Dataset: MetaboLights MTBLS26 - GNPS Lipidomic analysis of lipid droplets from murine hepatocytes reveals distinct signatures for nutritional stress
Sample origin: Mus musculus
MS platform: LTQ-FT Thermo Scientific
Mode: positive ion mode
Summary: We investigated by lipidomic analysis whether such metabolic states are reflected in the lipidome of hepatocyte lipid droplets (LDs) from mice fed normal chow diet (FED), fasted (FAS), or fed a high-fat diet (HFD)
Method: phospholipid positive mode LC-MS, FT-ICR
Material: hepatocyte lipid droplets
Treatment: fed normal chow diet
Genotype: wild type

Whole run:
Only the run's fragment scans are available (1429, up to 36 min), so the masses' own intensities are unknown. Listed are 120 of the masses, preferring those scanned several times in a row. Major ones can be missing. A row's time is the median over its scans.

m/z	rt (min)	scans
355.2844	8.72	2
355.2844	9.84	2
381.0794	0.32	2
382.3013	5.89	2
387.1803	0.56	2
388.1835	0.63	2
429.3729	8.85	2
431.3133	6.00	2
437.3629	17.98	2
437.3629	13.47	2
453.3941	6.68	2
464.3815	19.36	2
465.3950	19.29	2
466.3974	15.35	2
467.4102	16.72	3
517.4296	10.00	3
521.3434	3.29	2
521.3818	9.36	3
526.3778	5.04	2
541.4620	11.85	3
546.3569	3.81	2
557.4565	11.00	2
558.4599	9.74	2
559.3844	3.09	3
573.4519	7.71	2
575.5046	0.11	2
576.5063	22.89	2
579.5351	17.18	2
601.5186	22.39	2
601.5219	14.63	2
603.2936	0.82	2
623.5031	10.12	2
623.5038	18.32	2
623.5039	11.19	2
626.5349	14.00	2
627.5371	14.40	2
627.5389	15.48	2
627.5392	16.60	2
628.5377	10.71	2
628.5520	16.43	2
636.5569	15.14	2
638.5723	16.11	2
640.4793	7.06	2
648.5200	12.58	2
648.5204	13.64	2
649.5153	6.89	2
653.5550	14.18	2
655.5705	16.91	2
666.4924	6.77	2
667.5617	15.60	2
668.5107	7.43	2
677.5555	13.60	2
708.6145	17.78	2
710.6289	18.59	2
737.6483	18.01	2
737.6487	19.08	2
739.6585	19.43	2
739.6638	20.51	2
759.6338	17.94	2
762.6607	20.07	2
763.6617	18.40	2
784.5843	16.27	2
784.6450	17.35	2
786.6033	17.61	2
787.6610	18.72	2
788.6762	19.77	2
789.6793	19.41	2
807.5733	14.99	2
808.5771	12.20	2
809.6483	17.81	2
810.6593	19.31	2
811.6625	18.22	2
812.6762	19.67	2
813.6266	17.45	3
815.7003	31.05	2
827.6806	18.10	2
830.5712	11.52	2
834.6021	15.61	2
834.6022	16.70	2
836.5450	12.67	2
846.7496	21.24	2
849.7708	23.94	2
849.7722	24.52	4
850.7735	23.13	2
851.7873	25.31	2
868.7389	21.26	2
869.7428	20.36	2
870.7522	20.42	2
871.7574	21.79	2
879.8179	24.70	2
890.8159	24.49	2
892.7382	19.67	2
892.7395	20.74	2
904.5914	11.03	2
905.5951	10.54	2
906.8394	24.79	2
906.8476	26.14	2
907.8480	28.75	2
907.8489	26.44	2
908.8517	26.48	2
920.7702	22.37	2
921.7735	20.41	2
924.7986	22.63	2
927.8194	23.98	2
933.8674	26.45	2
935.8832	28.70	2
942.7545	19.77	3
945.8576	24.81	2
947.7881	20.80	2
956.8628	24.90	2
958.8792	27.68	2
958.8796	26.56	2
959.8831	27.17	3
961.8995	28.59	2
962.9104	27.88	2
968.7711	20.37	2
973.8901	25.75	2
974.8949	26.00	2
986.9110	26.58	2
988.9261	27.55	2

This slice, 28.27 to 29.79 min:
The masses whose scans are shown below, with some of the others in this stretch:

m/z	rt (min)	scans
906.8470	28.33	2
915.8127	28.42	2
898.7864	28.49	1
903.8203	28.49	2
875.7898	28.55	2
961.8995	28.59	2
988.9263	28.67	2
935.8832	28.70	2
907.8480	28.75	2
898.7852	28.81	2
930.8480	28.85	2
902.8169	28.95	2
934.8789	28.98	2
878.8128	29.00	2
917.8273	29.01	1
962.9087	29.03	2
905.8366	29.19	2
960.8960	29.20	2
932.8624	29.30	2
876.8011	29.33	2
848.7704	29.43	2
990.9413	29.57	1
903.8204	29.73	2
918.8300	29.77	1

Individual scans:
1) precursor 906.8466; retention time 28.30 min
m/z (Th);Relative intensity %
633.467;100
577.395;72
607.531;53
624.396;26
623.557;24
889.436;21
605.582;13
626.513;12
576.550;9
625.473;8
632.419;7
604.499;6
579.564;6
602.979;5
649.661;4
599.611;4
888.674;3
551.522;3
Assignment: Best ion formula, uncertain: C57H112NO6+. Much of the strong signal is not assigned to this ion.

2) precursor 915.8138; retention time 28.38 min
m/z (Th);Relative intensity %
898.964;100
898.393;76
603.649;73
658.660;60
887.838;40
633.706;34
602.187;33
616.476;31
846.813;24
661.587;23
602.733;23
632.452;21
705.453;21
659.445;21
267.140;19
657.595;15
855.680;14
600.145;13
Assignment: Best ion formula, uncertain: C57H107N2O6+. Another ion of the same compound would help confirm this. Much of the strong signal is not assigned to this ion.

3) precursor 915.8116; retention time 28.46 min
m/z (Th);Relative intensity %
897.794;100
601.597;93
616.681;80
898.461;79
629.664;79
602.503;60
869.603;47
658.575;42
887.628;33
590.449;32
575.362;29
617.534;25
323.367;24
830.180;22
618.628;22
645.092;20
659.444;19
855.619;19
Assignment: Best ion formula, uncertain: C57H107N2O6+. Another ion of the same compound would help confirm this. Confidence 0.63.
Peak assignments: 323.367 C23H47+; 601.597 C41H77O2+; 616.681 C43H86N+; 629.664 C44H85O+; 658.575 C42H76NO4+; 897.794 C57H105N2O5+ (loss of H2O)

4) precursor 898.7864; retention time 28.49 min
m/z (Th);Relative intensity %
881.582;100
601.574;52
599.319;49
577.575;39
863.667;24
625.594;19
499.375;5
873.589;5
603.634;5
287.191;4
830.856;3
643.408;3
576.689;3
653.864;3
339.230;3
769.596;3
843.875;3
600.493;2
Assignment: Best ion formula, uncertain: C57H104NO6+. Much of the strong signal is not assigned to this ion.

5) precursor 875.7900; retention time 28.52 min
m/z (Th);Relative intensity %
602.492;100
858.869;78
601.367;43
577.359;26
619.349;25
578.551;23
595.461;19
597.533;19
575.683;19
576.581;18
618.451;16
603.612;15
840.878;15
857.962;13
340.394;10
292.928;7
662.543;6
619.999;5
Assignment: Best ion formula, uncertain: C59H103O4+. A better scan would help confirm this. Much of the strong signal is not assigned to this ion.

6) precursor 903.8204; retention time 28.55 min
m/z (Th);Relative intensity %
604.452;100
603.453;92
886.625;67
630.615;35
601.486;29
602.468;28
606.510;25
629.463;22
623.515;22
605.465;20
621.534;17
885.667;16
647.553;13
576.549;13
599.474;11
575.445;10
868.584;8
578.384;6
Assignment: Best ion formula, uncertain: C57H108NO6+. The selected precursor is its M+1 isotope peak.

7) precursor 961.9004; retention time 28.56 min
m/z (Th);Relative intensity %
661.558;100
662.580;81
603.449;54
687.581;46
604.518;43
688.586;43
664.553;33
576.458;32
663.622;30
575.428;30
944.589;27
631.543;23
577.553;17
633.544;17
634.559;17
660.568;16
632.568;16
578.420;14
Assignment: Best ion formula, uncertain: C61H118NO6+. The selected precursor is its M+1 isotope peak.

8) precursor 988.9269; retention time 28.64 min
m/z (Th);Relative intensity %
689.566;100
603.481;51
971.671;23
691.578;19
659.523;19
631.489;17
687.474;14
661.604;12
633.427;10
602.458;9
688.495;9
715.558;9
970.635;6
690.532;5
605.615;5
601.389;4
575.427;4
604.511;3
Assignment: Best ion formula, uncertain: C63H122NO6+. Much of the strong signal is not assigned to this ion.

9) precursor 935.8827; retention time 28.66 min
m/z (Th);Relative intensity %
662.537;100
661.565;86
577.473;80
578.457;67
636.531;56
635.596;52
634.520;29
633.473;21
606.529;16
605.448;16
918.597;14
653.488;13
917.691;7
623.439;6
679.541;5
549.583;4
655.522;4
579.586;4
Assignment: Best ion formula, uncertain: C59H116NO6+. The selected precursor is its M+1 isotope peak.

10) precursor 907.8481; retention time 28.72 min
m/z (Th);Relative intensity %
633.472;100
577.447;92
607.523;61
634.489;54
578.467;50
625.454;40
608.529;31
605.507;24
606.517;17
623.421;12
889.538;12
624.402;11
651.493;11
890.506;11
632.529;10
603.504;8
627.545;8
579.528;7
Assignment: Best ion formula, uncertain: C57H112NO6+. The selected precursor is its M+1 isotope peak.

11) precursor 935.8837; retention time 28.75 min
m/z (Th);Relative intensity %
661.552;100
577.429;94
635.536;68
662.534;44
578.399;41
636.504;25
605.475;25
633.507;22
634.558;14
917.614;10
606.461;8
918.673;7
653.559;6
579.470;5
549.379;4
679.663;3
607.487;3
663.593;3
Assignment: Best ion formula, uncertain: C59H116NO6+. The selected precursor is its M+1 isotope peak.

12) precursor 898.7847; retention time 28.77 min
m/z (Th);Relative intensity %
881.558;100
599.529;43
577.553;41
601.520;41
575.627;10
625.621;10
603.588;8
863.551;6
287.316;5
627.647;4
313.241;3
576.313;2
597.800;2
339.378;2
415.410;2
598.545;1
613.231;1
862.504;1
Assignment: Best ion formula, uncertain: C57H104NO6+. Confidence 0.79.
Peak assignments: 577.553 C38H73O3+; 599.529 C36H71O6+; 601.520 C39H69O4+; 603.588 C44H75+; 627.647 C44H83O+

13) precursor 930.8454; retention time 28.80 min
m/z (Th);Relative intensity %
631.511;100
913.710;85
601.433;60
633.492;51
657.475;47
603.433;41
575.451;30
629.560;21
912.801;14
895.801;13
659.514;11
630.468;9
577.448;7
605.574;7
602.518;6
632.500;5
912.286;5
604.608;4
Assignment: Best ion formula, uncertain: C59H112NO6+. Much of the strong signal is not assigned to this ion.

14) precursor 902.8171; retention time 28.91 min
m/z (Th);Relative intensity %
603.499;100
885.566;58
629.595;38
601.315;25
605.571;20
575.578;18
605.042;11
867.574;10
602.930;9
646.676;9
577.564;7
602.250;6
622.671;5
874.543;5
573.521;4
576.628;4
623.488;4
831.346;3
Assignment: Best ion formula, uncertain: C57H108NO6+. Confidence 0.90.
Peak assignments: 573.521 C38H69O3+; 575.578 C39H75O2+; 603.499 C38H67O5+

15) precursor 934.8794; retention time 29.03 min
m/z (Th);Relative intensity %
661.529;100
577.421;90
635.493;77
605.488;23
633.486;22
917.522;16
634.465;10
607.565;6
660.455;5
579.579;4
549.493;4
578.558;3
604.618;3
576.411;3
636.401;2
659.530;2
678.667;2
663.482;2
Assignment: Best ion formula, uncertain: C59H116NO6+. Much of the strong signal is not assigned to this ion.

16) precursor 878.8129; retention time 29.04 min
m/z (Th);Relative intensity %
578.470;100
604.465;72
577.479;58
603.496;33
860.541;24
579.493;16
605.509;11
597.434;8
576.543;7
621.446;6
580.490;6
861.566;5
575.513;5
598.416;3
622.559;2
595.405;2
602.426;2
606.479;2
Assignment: Best ion formula, uncertain: C55H108NO6+. A better scan would help confirm this. Much of the strong signal is not assigned to this ion.

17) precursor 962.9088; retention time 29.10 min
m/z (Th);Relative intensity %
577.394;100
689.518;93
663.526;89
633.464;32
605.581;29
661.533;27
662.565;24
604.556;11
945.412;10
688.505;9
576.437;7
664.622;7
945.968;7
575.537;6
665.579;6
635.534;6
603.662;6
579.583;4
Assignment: Best ion formula, uncertain: C61H120NO6+. Much of the strong signal is not assigned to this ion.

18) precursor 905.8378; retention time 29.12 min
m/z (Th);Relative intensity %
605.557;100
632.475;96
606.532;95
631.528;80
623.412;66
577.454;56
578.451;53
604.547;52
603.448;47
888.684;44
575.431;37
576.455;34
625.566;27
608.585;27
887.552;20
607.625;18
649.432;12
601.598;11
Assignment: Best ion formula, uncertain: C57H110NO6+. The selected precursor is its M+1 isotope peak.

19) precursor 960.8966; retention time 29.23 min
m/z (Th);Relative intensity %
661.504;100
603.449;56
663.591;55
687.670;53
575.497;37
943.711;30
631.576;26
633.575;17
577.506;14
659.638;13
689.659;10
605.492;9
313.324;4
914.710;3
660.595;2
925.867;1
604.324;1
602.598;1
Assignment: Best ion formula, uncertain: C61H118NO6+. Much of the strong signal is not assigned to this ion.

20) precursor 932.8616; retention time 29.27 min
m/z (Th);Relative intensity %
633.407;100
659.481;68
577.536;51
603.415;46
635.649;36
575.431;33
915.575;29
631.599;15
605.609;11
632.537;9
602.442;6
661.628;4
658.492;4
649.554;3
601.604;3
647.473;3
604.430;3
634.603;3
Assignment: Best ion formula, uncertain: C59H114NO6+. Much of the strong signal is not assigned to this ion.

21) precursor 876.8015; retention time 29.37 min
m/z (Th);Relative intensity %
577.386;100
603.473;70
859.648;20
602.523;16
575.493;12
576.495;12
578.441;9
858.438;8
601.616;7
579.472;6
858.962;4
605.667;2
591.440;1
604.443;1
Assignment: Best ion formula, uncertain: C55H106NO6+. A better scan would help confirm this. Much of the strong signal is not assigned to this ion.

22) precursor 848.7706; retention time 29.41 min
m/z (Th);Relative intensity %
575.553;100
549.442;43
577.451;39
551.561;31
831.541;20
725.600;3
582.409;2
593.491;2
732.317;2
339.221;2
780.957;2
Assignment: Best ion formula, uncertain: C53H102NO6+. A better scan would help confirm this.

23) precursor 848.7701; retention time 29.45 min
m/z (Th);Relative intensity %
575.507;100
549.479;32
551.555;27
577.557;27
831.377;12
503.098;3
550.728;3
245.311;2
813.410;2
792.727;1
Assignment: Composition C53H102NO6+; not identified further. Confidence 0.91.
Peak assignments: 575.507 C37H67O4+; 577.557 C38H73O3+

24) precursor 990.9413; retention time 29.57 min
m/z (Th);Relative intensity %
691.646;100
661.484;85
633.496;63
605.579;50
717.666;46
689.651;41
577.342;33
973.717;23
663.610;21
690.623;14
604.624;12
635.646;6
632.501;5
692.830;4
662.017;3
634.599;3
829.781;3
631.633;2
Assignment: Composition C63H124NO6+; not identified further. Confidence 0.91.
Peak assignments: 689.651 C45H85O4+

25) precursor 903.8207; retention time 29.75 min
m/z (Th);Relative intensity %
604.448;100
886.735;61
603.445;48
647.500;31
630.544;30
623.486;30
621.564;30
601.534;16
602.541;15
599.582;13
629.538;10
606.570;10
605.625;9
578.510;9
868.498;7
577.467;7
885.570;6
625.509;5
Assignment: Best ion formula, uncertain: C57H108NO6+. The selected precursor is its M+1 isotope peak.

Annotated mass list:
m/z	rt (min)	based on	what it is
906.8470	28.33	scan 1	tentatively C57H112NO6+ (the spectrum may be mixed)
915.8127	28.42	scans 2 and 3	tentatively C57H107N2O6+ (the spectrum may be mixed)
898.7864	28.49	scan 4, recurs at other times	tentatively C57H104NO6+ (the spectrum may be mixed) (perhaps background, or a peak's tail)
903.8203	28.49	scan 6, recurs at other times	perhaps an isotope peak of C57H108NO6+ (perhaps background, or a peak's tail)
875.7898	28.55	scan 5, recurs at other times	tentatively C59H103O4+ (the spectrum may be mixed) (perhaps background, or a peak's tail)
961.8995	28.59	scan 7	perhaps an isotope peak of C61H118NO6+
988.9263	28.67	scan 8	tentatively C63H122NO6+ (the spectrum may be mixed)
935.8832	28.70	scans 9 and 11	perhaps an isotope peak of C59H116NO6+
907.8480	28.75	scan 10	perhaps an isotope peak of C57H112NO6+
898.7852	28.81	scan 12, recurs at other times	tentatively C57H104NO6+ (perhaps background, or a peak's tail)
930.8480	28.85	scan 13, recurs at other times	tentatively C59H112NO6+ (the spectrum may be mixed) (perhaps background, or a peak's tail)
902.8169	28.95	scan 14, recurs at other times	tentatively C57H108NO6+ (perhaps background, or a peak's tail)
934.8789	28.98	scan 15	tentatively C59H116NO6+ (the spectrum may be mixed)
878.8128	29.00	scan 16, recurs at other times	tentatively C55H108NO6+ (the spectrum may be mixed) (perhaps background, or a peak's tail)
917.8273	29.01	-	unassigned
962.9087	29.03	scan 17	tentatively C61H120NO6+ (the spectrum may be mixed)
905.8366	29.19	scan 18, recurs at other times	perhaps an isotope peak of C57H110NO6+ (perhaps background, or a peak's tail)
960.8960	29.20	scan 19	tentatively C61H118NO6+ (the spectrum may be mixed)
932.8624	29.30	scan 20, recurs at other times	tentatively C59H114NO6+ (the spectrum may be mixed) (perhaps background, or a peak's tail)
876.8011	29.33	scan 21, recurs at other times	tentatively C55H106NO6+ (the spectrum may be mixed) (perhaps background, or a peak's tail)
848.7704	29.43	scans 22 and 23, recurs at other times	tentatively C53H102NO6+ (perhaps background, or a peak's tail)
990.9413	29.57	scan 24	C63H124NO6+
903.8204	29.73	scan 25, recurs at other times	perhaps an isotope peak of C57H108NO6+ (perhaps background, or a peak's tail)
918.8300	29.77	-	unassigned